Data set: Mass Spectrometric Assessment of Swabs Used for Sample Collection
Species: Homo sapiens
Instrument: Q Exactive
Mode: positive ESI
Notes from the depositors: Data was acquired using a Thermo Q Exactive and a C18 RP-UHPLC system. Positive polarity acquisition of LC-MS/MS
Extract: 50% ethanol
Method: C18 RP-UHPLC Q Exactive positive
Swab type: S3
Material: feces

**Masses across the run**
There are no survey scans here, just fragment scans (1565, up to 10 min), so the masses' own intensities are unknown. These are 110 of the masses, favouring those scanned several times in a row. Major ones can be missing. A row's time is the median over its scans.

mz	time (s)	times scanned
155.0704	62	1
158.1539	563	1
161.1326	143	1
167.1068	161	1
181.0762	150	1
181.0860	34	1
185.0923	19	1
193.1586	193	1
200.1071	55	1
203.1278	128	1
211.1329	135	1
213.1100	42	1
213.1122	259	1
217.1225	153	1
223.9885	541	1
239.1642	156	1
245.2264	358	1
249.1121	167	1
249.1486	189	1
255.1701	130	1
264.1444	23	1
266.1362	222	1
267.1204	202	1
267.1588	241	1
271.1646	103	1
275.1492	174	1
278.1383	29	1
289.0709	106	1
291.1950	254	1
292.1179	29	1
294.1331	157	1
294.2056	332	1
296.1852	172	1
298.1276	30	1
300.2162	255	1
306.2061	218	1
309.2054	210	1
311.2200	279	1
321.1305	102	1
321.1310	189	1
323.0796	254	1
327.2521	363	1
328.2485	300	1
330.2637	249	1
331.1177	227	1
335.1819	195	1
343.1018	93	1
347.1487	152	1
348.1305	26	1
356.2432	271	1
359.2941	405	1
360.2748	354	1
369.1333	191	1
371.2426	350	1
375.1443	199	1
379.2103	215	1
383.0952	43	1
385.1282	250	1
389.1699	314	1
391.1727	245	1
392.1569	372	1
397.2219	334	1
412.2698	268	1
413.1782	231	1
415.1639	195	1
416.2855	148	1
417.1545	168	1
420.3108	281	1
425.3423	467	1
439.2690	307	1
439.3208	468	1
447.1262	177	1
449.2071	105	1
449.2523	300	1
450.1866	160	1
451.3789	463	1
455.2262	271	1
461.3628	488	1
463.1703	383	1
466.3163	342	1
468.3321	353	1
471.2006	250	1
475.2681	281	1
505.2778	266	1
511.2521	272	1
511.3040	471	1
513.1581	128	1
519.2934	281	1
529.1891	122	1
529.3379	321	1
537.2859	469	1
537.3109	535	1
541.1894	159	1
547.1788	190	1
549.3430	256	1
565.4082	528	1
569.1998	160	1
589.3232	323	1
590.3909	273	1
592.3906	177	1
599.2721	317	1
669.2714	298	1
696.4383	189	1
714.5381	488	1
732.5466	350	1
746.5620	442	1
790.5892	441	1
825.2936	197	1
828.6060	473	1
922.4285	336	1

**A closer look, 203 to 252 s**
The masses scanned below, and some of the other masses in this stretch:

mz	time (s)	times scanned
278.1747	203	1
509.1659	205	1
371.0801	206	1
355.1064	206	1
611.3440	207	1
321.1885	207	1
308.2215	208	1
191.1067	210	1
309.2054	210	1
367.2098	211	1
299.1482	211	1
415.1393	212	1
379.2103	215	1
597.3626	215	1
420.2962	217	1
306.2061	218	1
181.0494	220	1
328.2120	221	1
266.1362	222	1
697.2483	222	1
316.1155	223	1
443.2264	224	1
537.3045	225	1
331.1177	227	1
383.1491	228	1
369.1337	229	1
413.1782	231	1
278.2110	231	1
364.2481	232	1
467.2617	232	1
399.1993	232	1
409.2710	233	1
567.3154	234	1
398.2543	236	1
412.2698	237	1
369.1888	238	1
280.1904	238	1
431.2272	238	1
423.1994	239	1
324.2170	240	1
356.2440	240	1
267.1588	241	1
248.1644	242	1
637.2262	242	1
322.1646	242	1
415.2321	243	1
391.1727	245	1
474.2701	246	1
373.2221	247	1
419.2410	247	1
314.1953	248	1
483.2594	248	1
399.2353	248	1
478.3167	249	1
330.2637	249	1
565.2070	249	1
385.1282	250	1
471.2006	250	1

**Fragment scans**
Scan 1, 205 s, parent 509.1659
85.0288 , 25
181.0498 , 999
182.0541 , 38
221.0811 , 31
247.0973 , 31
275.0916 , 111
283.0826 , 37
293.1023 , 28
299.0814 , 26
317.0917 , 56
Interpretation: Ion C24H29O12+, likely [M+H]+ of C24H28O12; structure open. (p = 0.83).
Fragment ions: 275.0916 C15H15O5+; 181.0498 C9H9O4+

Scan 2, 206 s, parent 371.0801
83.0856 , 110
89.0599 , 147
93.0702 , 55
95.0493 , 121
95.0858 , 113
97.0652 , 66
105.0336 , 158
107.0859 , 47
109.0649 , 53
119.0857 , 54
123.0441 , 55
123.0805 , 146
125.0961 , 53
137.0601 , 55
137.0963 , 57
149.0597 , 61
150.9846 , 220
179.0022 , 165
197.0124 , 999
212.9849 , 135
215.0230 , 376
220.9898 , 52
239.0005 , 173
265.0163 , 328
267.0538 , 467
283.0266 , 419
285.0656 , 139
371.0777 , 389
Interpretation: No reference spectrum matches. Ranked ion formulas (unconfirmed): C16H19O8S+, score 0.75. Assuming C16H19O8S+: peaks explained: 283.0266 C12H11O6S+, 267.0538 C9H15O7S+, 265.0163 C12H9O5S+, 239.0005 C10H7O5S+, 215.0230 C5H11O7S+, 212.9849 C8H5O5S+, 197.0124 C5H9O6S+, 149.0597 C9H9O2+, 137.0963 C9H13O+, 137.0601 C8H9O2+, 125.0961 C8H13O+, 123.0805 C8H11O+, 123.0441 C7H7O2+, 119.0857 C9H11+, 109.0649 C7H9O+, 107.0859 C8H11+, 105.0336 C7H5O+, 97.0652 C6H9O+, 95.0858 C7H11+, 95.0493 C6H7O+, 93.0702 C7H9+, 89.0599 C4H9O2+, 83.0856 C6H11+.

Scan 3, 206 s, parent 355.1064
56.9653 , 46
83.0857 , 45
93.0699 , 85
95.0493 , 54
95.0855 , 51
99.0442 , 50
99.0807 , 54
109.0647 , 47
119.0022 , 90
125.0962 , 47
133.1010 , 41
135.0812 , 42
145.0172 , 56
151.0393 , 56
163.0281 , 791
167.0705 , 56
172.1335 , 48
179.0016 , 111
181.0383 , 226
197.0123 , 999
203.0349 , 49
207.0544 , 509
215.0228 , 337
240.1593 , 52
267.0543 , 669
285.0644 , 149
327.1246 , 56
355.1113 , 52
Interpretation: Reads as metal adduct ion. (p = 0.88)

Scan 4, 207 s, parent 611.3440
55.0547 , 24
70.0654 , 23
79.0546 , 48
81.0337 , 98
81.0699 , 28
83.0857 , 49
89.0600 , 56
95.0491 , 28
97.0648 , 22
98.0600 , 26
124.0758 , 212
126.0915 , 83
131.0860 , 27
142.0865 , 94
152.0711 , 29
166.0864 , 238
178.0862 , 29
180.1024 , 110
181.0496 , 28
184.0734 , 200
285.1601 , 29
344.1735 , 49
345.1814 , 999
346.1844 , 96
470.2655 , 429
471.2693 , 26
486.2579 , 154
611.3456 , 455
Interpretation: Ion C33H47N4O7+, likely [M+H]+ of C33H46N4O7; structure open. (p = 0.85).
Fragment ions: 611.3456 C33H47N4O7+ precursor; 470.2655 C26H36N3O5+ (loss of C7H11NO2); 345.1814 C19H25N2O4+; 180.1024 C10H14NO2+; 166.0864 C9H12NO2+; 142.0865 C7H12NO2+; 126.0915 C7H12NO+; 124.0758 C7H10NO+; 83.0857 C6H11+; 81.0337 C5H5O+; 79.0546 C6H7+
Possible structures for C33H46N4O7 [M+H]+ (probability): 9% CCC1C(C=C2NC(Cc3[nH]c(CC4NC(=O)C(C(C)O)=C4C)c(C)c3CCC(=O)O)=C(CCC(=O)O)C2C)NC(=O)C1C; 7% CCC1C(CC2=NC(Cc3[nH]c(CC4NC(=O)C(CCO)=C4C)c(C)c3CCC(=O)O)C(CCC(=O)O)=C2C)NC(=O)C1C (in silico); 4% CCC1=C(C)C(Cc2[nH]c(Cc3[nH]c(CC4NC(=O)C(C)C4CCO)c(C)c3CCC(=O)O)c(CCC(=O)O)c2C)NC1=O (in silico); 80% something else

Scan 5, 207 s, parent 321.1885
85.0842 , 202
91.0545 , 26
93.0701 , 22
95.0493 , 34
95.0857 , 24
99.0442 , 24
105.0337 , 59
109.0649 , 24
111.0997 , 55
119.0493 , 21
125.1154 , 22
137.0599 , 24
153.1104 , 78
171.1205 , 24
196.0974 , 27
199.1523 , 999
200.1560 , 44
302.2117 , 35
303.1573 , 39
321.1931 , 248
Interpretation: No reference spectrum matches. Ranked ion formulas (unconfirmed): C19H29O2S+, score 0.13.

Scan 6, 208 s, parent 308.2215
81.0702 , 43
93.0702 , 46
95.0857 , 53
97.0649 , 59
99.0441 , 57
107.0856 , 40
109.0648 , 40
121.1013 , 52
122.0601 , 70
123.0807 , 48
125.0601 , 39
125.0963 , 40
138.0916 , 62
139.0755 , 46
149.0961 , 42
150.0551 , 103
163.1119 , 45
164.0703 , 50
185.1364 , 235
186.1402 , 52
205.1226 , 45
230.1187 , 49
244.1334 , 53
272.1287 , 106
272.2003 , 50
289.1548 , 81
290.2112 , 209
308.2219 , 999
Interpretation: Best ion formula, uncertain: C18H30NO3+. (p = 0.84).
Fragment ions: 308.2219 C18H30NO3+ precursor; 290.2112 C18H28NO2+ (loss of H2O); 272.2003 C18H26NO+ (loss of 2 H2O); 205.1226 C13H17O2+ (loss of C5H13NO); 164.0703 C9H10NO2+ (loss of C9H20O); 163.1119 C11H15O+ (loss of C7H15NO2); 150.0551 C8H8NO2+ (loss of C10H22O); 149.0961 C10H13O+ (loss of C8H17NO2); 139.0755 C8H11O2+ (loss of C10H19NO); 138.0916 C8H12NO+ (loss of C10H18O2); 125.0963 C8H13O+ (loss of C10H17NO2); 125.0601 C7H9O2+ (loss of C11H21NO); 123.0807 C8H11O+ (loss of C10H19NO2); 122.0601 C7H8NO+ (loss of C11H22O2); 121.1013 C9H13+ (loss of C9H17NO3); 109.0648 C7H9O+ (loss of C11H21NO2); 107.0856 C8H11+; 99.0441 C5H7O2+; 97.0649 C6H9O+; 95.0857 C7H11+; 93.0702 C7H9+; 81.0702 C6H9+
Possible structures (probability): 8% 5-hydroxy-3-undecyl-6,7-dihydro-5H-1,2-benzoxazol-4-one, CCCCCCCCCCCc1noc2c1C(=O)C(O)CC2 as [M+H]+; 7% O=C1CCCC=C1CCCCCCCC1NC(CO)C(O)C1O as [M+H-H2O]+; 85% something else

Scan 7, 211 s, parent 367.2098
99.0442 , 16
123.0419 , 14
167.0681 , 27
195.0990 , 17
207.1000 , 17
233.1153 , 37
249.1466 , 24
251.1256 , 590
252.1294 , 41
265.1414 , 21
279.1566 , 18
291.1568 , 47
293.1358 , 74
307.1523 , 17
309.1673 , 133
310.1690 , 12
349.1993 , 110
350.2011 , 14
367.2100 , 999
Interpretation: Ion C18H32NaO6+, likely [M+Na]+ of C18H32O6; structure open. (p = 0.87).
Fragment ions: 367.2100 C18H32NaO6+ precursor; 349.1993 C18H30NaO5+ (loss of H2O); 309.1673 C15H26NaO5+ (loss of C3H6O); 293.1358 C14H22NaO5+ (loss of C4H10O); 291.1568 C15H24NaO4+ (loss of C3H8O2); 251.1256 C12H20NaO4+ (loss of C6H12O2); 249.1466 C13H22NaO3+ (loss of C5H10O3); 233.1153 C12H18NaO3+ (loss of C6H14O3); 167.0681 C7H12NaO3+

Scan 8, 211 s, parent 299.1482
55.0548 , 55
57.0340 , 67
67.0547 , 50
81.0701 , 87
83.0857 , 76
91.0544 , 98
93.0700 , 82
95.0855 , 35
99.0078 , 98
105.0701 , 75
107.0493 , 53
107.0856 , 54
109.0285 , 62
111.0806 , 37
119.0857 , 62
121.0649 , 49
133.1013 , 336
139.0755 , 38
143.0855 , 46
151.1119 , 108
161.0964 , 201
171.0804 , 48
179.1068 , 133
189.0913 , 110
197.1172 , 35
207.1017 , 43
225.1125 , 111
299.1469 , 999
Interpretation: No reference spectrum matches. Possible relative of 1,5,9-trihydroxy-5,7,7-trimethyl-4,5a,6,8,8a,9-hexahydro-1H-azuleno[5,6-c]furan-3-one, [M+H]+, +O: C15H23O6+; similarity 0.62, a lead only. Ranked ion formulas (unconfirmed): C15H23O6+, score 0.82. If right, neutral C15H22O6, [M+H]+. Assuming C15H23O6+: fragments: 225.1125 C12H17O4+, 207.1017 C12H15O3+, 197.1172 C11H17O3+, 189.0913 C12H13O2+, 179.1068 C11H15O2+, 171.0804 C12H11O+, 161.0964 C11H13O+, 151.1119 C10H15O+, 143.0855 C11H11+, 139.0755 C8H11O2+, 133.1013 C10H13+, 121.0649 C8H9O+, 119.0857 C9H11+, 111.0806 C7H11O+, 109.0285 C6H5O2+, 107.0856 C8H11+, 107.0493 C7H7O+, 105.0701 C8H9+, 99.0078 C4H3O3+, 95.0855 C7H11+, 93.0700 C7H9+, 91.0544 C7H7+, 83.0857 C6H11+, 81.0701 C6H9+, 67.0547 C5H7+, 57.0340 C3H5O+, 55.0548 C4H7+. Neutral losses: C6H12O6 to 119.0857.

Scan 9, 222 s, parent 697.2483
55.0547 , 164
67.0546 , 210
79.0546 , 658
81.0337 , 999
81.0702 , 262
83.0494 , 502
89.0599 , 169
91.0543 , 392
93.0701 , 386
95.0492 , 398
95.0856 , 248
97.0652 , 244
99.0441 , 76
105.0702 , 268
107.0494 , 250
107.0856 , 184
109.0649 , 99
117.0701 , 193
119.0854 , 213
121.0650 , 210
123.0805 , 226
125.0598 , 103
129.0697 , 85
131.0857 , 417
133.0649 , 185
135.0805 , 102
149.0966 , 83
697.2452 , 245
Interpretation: Best ion formula, uncertain: C34H42NaO14+. This ion alone may not settle the call. (p = 0.56).
Fragment ions: 697.2452 C34H42NaO14+ precursor; 149.0966 C10H13O+; 135.0805 C9H11O+; 133.0649 C9H9O+; 131.0857 C10H11+; 129.0697 C10H9+; 125.0598 C7H9O2+; 123.0805 C8H11O+; 121.0650 C8H9O+; 119.0854 C9H11+; 117.0701 C9H9+; 109.0649 C7H9O+; 107.0856 C8H11+; 107.0494 C7H7O+; 105.0702 C8H9+; 99.0441 C5H7O2+; 97.0652 C6H9O+; 95.0856 C7H11+; 95.0492 C6H7O+; 93.0701 C7H9+; 91.0543 C7H7+; 89.0599 C4H9O2+; 83.0494 C5H7O+; 81.0702 C6H9+; 81.0337 C5H5O+; 79.0546 C6H7+; 67.0546 C5H7+; 55.0547 C4H7+

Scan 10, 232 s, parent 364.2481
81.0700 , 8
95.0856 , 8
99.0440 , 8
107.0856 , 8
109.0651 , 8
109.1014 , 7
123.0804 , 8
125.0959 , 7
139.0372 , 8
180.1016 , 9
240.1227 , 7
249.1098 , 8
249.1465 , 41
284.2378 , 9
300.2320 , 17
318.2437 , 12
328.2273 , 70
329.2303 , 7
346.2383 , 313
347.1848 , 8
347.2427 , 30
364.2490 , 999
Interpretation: Ion C21H34NO4+, likely [M+H]+ of C21H33NO4; structure open. (p = 0.96).
Fragment ions: 364.2490 C21H34NO4+ precursor; 346.2383 C21H32NO3+ (loss of H2O); 328.2273 C21H30NO2+ (loss of 2 H2O); 300.2320 C20H30NO+ (loss of CH2O2 + H2O)
Possible structures for C21H33NO4 [M+H]+ (probability): 6% Cardiopetalidine, CCN1CC2(C)CCC(O)C34C5CC6CCC(O)(C5C6O)C(O)(CC23)C14; 5% O=C(O)C1CCCC2CC3C(C=CC(O)C4CCCCC4)C(O)CC3N21; 4% O=C(O)C1(C2CCCCC2)CCCC2CC3C(C=CCO)C(O)CC3N21; 85% something else

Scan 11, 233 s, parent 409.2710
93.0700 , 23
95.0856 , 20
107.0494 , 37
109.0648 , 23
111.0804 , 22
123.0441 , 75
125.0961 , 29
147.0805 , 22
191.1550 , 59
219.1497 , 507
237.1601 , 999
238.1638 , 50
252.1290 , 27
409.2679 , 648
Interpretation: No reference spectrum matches. Ranked ion formulas (unconfirmed): C22H37N2O5+, score 0.15. By mass alone: 123.0441 C7H7O2+.

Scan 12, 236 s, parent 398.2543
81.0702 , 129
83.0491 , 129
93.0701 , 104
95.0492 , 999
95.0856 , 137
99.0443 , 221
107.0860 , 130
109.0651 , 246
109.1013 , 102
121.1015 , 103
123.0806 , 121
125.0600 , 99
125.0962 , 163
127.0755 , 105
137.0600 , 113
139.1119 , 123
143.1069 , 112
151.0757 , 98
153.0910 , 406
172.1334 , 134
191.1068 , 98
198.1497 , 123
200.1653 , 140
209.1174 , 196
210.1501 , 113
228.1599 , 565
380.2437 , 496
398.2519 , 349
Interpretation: Best formula C21H35NO6 as [M+H]+; not identified further.
Fragment ions: 398.2519 C21H36NO6+ precursor; 380.2437 C21H34NO5+ (loss of H2O); 228.1599 C12H22NO3+ (loss of C9H14O3); 210.1501 C12H20NO2+ (loss of C9H16O4); 209.1174 C12H17O3+ (loss of C9H19NO3); 200.1653 C11H22NO2+ (loss of C10H14O4); 198.1497 C11H20NO2+; 191.1068 C12H15O2+; 172.1334 C9H18NO2+; 153.0910 C9H13O2+; 151.0757 C9H11O2+; 143.1069 C8H15O2+; 139.1119 C9H15O+; 137.0600 C8H9O2+; 127.0755 C7H11O2+; 125.0962 C8H13O+; 125.0600 C7H9O2+; 123.0806 C8H11O+; 121.1015 C9H13+; 109.1013 C8H13+; 109.0651 C7H9O+; 107.0860 C8H11+; 99.0443 C5H7O2+; 95.0856 C7H11+; 95.0492 C6H7O+; 93.0701 C7H9+; 83.0491 C5H7O+; 81.0702 C6H9+

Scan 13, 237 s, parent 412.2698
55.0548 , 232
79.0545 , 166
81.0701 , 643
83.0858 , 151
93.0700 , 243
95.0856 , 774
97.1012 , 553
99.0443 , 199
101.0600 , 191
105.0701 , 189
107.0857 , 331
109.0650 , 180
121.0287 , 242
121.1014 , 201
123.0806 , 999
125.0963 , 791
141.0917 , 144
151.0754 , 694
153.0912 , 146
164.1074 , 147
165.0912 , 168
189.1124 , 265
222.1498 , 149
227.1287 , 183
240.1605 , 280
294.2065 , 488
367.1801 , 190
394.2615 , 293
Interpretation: Ion C22H38NO6+; neutral C22H37NO6, RDBE 5; structure open.
Fragment ions: 294.2065 C17H28NO3+ (loss of C5H10O3); 240.1605 C13H22NO3+ (loss of C9H16O3); 227.1287 C12H19O4+ (loss of C10H19NO2); 222.1498 C13H20NO2+ (loss of C9H18O4); 189.1124 C9H17O4+; 165.0912 C10H13O2+; 164.1074 C10H14NO+; 153.0912 C9H13O2+; 151.0754 C9H11O2+; 141.0917 C8H13O2+; 125.0963 C8H13O+; 123.0806 C8H11O+; 121.1014 C9H13+; 121.0287 C7H5O2+; 109.0650 C7H9O+; 107.0857 C8H11+; 105.0701 C8H9+; 101.0600 C5H9O2+; 99.0443 C5H7O2+; 97.1012 C7H13+; 95.0856 C7H11+; 93.0700 C7H9+; 83.0858 C6H11+; 81.0701 C6H9+; 79.0545 C6H7+; 55.0548 C4H7+

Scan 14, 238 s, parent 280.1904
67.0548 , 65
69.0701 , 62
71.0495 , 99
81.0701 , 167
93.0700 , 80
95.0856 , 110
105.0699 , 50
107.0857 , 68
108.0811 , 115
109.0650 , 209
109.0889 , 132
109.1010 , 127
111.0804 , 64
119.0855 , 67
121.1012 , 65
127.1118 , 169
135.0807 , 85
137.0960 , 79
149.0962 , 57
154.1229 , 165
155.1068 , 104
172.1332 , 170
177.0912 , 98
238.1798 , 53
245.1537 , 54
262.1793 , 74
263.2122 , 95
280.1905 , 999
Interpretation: Composition C16H26NO3+; not identified further. (p = 0.99).
Fragment ions: 280.1905 C16H26NO3+ precursor; 262.1793 C16H24NO2+ (loss of H2O); 245.1537 C16H21O2+ (loss of H2O + NH3); 238.1798 C14H24NO2+ (loss of C2H2O); 177.0912 C11H13O2+ (loss of C5H13NO); 172.1332 C9H18NO2+ (loss of C7H8O); 155.1068 C9H15O2+ (loss of C7H11NO); 154.1229 C9H16NO+ (loss of C7H10O2); 149.0962 C10H13O+ (loss of C6H13NO2); 137.0960 C9H13O+ (loss of C7H13NO2); 135.0807 C9H11O+ (loss of C7H15NO2); 127.1118 C8H15O+ (loss of C8H11NO2); 121.1012 C9H13+ (loss of C7H13NO3); 119.0855 C9H11+ (loss of C7H15NO3); 111.0804 C7H11O+ (loss of C9H15NO2); 109.1010 C8H13+ (loss of C8H13NO3); 109.0650 C7H9O+ (loss of C9H17NO2); 108.0811 C7H10N+ (loss of C9H16O3); 107.0857 C8H11+ (loss of C8H15NO3); 105.0699 C8H9+ (loss of C8H17NO3); 95.0856 C7H11+ (loss of C9H15NO3); 93.0700 C7H9+ (loss of C9H17NO3); 81.0701 C6H9+ (loss of C10H17NO3); 71.0495 C4H7O+; 69.0701 C5H9+; 67.0548 C5H7+

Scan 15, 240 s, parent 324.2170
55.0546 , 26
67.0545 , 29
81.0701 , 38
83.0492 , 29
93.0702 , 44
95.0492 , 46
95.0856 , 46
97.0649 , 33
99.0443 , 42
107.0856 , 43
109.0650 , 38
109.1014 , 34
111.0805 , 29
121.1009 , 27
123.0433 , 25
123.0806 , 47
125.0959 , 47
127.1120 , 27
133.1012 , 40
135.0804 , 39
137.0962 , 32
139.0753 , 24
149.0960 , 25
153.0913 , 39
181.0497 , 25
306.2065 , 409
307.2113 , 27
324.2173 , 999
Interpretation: Composition C18H30NO4+; not identified further. (p = 0.99).
Fragment ions: 324.2173 C18H30NO4+ precursor; 306.2065 C18H28NO3+ (loss of H2O); 181.0497 C9H9O4+ (loss of C9H21N); 153.0913 C9H13O2+ (loss of C9H17NO2); 149.0960 C10H13O+ (loss of C8H17NO3); 139.0753 C8H11O2+ (loss of C10H19NO2); 137.0962 C9H13O+ (loss of C9H17NO3); 135.0804 C9H11O+ (loss of C9H19NO3); 133.1012 C10H13+ (loss of C8H17NO4); 127.1120 C8H15O+ (loss of C10H15NO3); 125.0959 C8H13O+ (loss of C10H17NO3); 123.0806 C8H11O+; 123.0433 C7H7O2+; 121.1009 C9H13+; 111.0805 C7H11O+; 109.1014 C8H13+; 109.0650 C7H9O+; 107.0856 C8H11+; 99.0443 C5H7O2+; 97.0649 C6H9O+; 95.0856 C7H11+; 95.0492 C6H7O+; 93.0702 C7H9+; 83.0492 C5H7O+; 81.0701 C6H9+; 67.0545 C5H7+; 55.0546 C4H7+

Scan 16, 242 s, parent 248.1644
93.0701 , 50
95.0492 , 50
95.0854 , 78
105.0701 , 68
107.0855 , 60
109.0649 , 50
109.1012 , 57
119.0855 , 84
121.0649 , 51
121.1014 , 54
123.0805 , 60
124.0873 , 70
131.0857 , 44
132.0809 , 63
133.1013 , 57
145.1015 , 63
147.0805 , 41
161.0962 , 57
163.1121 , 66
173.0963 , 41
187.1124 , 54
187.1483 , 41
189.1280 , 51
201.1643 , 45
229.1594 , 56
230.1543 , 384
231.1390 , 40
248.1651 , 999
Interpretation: Composition C15H22NO2+; not identified further. (p = 0.99).
Fragment ions: 248.1651 C15H22NO2+ precursor; 231.1390 C15H19O2+ (loss of NH3); 230.1543 C15H20NO+ (loss of H2O); 189.1280 C13H17O+ (loss of C2H5NO); 187.1483 C14H19+ (loss of CH3NO2); 187.1124 C13H15O+ (loss of C2H7NO); 173.0963 C12H13O+ (loss of C3H9NO); 163.1121 C11H15O+ (loss of C4H7NO); 161.0962 C11H13O+ (loss of C4H9NO); 147.0805 C10H11O+ (loss of C5H11NO); 145.1015 C11H13+ (loss of C4H9NO2); 133.1013 C10H13+ (loss of C5H9NO2); 132.0809 C9H10N+ (loss of C6H12O2); 131.0857 C10H11+ (loss of C5H11NO2); 123.0805 C8H11O+ (loss of C7H11NO); 121.1014 C9H13+ (loss of C6H9NO2); 121.0649 C8H9O+ (loss of C7H13NO); 119.0855 C9H11+ (loss of C6H11NO2); 109.1012 C8H13+ (loss of C7H9NO2); 109.0649 C7H9O+ (loss of C8H13NO); 107.0855 C8H11+ (loss of C7H11NO2); 105.0701 C8H9+ (loss of C7H13NO2); 95.0854 C7H11+ (loss of C8H11NO2); 95.0492 C6H7O+ (loss of C9H15NO); 93.0701 C7H9+ (loss of C8H13NO2)

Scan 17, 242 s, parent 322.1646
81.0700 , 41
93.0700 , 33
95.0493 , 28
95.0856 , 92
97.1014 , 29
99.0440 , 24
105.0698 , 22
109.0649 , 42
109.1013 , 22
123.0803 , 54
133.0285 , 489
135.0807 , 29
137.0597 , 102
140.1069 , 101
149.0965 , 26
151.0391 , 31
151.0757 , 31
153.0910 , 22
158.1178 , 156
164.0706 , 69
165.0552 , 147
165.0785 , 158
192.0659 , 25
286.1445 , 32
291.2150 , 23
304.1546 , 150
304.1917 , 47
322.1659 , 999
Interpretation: Ion C17H24NO5+, likely [M+H]+ of C17H23NO5; structure open. (p = 0.82).
Fragment ions: 322.1659 C17H24NO5+ precursor; 304.1546 C17H22NO4+ (loss of H2O); 286.1445 C17H20NO3+ (loss of 2 H2O); 192.0659 C10H10NO3+ (loss of C7H14O2); 165.0785 C9H11NO2+•; 165.0552 C9H9O3+ (loss of C8H15NO2); 164.0706 C9H10NO2+ (loss of C8H14O3); 158.1178 C8H16NO2+ (loss of C9H8O3); 153.0910 C9H13O2+ (loss of C8H11NO3); 151.0757 C9H11O2+ (loss of C8H13NO3); 151.0391 C8H7O3+ (loss of C9H17NO2); 149.0965 C10H13O+ (loss of C7H11NO4); 140.1069 C8H14NO+ (loss of C9H10O4); 137.0597 C8H9O2+ (loss of C9H15NO3); 135.0807 C9H11O+ (loss of C8H13NO4); 133.0285 C8H5O2+ (loss of C9H19NO3); 123.0803 C8H11O+ (loss of C9H13NO4); 109.1013 C8H13+; 109.0649 C7H9O+; 105.0698 C8H9+; 99.0440 C5H7O2+; 97.1014 C7H13+; 95.0856 C7H11+; 95.0493 C6H7O+; 93.0700 C7H9+; 81.0700 C6H9+

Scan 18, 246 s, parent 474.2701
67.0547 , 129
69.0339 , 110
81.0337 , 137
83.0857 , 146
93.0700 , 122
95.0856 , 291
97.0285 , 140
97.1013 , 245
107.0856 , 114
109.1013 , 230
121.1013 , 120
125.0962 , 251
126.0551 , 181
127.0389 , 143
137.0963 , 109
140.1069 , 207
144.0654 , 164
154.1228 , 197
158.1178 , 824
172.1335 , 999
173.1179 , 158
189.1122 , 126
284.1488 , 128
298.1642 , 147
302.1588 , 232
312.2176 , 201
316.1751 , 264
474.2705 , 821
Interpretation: Best ion formula, uncertain: C23H40NO9+. This ion alone may not settle the call. (p = 0.57).
Fragment ions: 474.2705 C23H40NO9+ precursor; 316.1751 C15H26NO6+ (loss of C8H14O3); 312.2176 C17H30NO4+ (loss of C6H10O5); 302.1588 C14H24NO6+ (loss of C9H16O3); 298.1642 C15H24NO5+ (loss of C8H16O4); 284.1488 C14H22NO5+ (loss of C9H18O4); 189.1122 C9H17O4+; 173.1179 C9H17O3+; 172.1335 C9H18NO2+; 158.1178 C8H16NO2+; 154.1228 C9H16NO+; 144.0654 C6H10NO3+; 140.1069 C8H14NO+; 137.0963 C9H13O+; 127.0389 C6H7O3+; 126.0551 C6H8NO2+; 125.0962 C8H13O+; 121.1013 C9H13+; 109.1013 C8H13+; 107.0856 C8H11+; 97.1013 C7H13+; 97.0285 C5H5O2+; 95.0856 C7H11+; 93.0700 C7H9+; 83.0857 C6H11+; 81.0337 C5H5O+; 69.0339 C4H5O+; 67.0547 C5H7+

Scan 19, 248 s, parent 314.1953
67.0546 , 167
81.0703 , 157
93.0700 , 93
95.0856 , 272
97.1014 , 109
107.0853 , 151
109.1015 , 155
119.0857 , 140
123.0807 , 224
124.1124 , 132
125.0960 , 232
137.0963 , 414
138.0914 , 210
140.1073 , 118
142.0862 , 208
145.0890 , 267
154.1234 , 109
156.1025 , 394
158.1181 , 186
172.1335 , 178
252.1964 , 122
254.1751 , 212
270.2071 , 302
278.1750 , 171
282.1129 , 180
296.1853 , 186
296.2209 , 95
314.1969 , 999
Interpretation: Best ion formula, uncertain: C16H28NO5+. (p = 0.85).
Fragment ions: 314.1969 C16H28NO5+ precursor; 296.1853 C16H26NO4+ (loss of H2O); 278.1750 C16H24NO3+ (loss of 2 H2O); 270.2071 C15H28NO3+ (loss of CO2); 254.1751 C14H24NO3+ (loss of C2H4O2); 252.1964 C15H26NO2+ (loss of CH2O3); 172.1335 C9H18NO2+ (loss of C7H10O3); 158.1181 C8H16NO2+ (loss of C8H12O3); 156.1025 C8H14NO2+ (loss of C8H14O3); 154.1234 C9H16NO+ (loss of C7H12O4); 145.0890 C10H11N+•; 142.0862 C7H12NO2+ (loss of C9H16O3); 140.1073 C8H14NO+ (loss of C8H14O4); 138.0914 C8H12NO+ (loss of C8H16O4); 137.0963 C9H13O+ (loss of C7H15NO4); 125.0960 C8H13O+ (loss of C8H15NO4); 124.1124 C8H14N+ (loss of C8H14O5); 123.0807 C8H11O+ (loss of C8H17NO4); 119.0857 C9H11+ (loss of C7H17NO5); 109.1015 C8H13+; 107.0853 C8H11+; 97.1014 C7H13+; 95.0856 C7H11+; 93.0700 C7H9+; 81.0703 C6H9+; 67.0546 C5H7+

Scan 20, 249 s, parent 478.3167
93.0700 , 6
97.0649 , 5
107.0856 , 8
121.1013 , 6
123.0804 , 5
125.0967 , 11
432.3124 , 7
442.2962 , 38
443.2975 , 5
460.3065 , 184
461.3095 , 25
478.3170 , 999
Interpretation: Best ion formula, uncertain: C27H44NO6+. (p = 0.70).
Fragment ions: 478.3170 C27H44NO6+ precursor; 460.3065 C27H42NO5+ (loss of H2O); 442.2962 C27H40NO4+ (loss of 2 H2O); 125.0967 C8H13O+; 107.0856 C8H11+

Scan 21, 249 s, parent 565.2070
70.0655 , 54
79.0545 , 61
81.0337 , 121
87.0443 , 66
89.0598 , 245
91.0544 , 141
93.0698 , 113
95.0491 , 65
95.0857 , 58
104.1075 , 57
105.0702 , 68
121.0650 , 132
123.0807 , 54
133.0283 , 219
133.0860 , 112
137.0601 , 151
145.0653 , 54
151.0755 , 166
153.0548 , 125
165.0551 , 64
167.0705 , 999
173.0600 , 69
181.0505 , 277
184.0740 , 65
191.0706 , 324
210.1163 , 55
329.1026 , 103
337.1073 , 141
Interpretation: Composition C31H33O10+; not identified further. (p = 0.93).
Fragment ions: 337.1073 C20H17O5+; 329.1026 C18H17O6+; 191.0706 C11H11O3+; 181.0505 C9H9O4+; 173.0600 C11H9O2+; 167.0705 C9H11O3+; 165.0551 C9H9O3+; 153.0548 C8H9O3+; 151.0755 C9H11O2+; 145.0653 C10H9O+; 137.0601 C8H9O2+; 133.0860 C6H13O3+; 133.0283 C8H5O2+; 123.0807 C8H11O+; 121.0650 C8H9O+; 105.0702 C8H9+; 95.0857 C7H11+; 95.0491 C6H7O+; 93.0698 C7H9+; 91.0544 C7H7+; 89.0598 C4H9O2+; 87.0443 C4H7O2+; 81.0337 C5H5O+; 79.0545 C6H7+

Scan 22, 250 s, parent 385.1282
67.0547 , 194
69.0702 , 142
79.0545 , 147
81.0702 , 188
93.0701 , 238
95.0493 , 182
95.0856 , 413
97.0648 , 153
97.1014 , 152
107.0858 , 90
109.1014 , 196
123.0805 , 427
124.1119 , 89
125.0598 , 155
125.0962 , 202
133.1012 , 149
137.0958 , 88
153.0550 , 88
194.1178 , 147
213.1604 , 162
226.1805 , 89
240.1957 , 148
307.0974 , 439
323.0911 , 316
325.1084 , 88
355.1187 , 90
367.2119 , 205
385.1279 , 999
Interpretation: Best ion formula, uncertain: C21H21O7+. This ion alone may not settle the call. (p = 0.71).
Fragment ions: 385.1279 C21H21O7+ precursor; 355.1187 C20H19O6+ (loss of CH2O); 325.1084 C19H17O5+ (loss of C2H4O2); 323.0911 C19H15O5+ (loss of C2H6O2); 307.0974 C19H15O4+ (loss of C2H6O3); 153.0550 C8H9O3+; 137.0958 C9H13O+; 133.1012 C10H13+; 125.0962 C8H13O+; 125.0598 C7H9O2+; 123.0805 C8H11O+; 109.1014 C8H13+; 107.0858 C8H11+; 97.1014 C7H13+; 97.0648 C6H9O+; 95.0856 C7H11+; 95.0493 C6H7O+; 93.0701 C7H9+; 81.0702 C6H9+; 79.0545 C6H7+; 69.0702 C5H9+; 67.0547 C5H7+

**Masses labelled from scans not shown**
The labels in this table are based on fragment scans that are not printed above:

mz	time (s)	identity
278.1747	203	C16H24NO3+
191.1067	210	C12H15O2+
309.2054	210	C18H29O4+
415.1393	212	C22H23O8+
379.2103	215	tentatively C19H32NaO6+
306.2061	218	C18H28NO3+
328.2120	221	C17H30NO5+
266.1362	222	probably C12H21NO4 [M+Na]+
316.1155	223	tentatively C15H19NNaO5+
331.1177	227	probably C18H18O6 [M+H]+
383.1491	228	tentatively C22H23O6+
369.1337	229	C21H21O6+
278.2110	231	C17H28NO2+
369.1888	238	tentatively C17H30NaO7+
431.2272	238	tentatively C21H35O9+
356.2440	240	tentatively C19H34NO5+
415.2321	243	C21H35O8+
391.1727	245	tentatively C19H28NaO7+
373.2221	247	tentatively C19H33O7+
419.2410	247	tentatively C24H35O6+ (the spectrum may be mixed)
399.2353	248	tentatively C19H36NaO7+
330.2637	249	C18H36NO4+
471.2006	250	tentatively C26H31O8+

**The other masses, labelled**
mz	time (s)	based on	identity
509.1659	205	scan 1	probably C24H28O12 [M+H]+
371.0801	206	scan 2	not assigned
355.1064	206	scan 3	probably a metal adduct ion
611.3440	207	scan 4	probably C33H46N4O7 [M+H]+
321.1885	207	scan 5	not assigned
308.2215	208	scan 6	tentatively C18H30NO3+
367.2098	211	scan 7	probably C18H32O6 [M+Na]+
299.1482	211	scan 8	not assigned
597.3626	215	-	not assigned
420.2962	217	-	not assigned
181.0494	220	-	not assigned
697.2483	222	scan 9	tentatively C34H42NaO14+
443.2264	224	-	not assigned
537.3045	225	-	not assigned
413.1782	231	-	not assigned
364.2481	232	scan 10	probably C21H33NO4 [M+H]+
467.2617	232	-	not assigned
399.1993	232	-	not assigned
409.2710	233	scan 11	not assigned
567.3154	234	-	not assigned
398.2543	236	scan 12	probably C21H35NO6 [M+H]+
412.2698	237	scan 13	C22H38NO6+
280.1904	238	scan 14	C16H26NO3+
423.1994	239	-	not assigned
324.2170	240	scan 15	C18H30NO4+
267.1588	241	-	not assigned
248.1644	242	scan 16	C15H22NO2+
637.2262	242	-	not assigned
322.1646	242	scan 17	probably C17H23NO5 [M+H]+
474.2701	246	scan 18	tentatively C23H40NO9+
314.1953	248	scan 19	tentatively C16H28NO5+
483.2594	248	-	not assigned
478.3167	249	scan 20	tentatively C27H44NO6+
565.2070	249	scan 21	C31H33O10+
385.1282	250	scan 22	tentatively C21H21O7+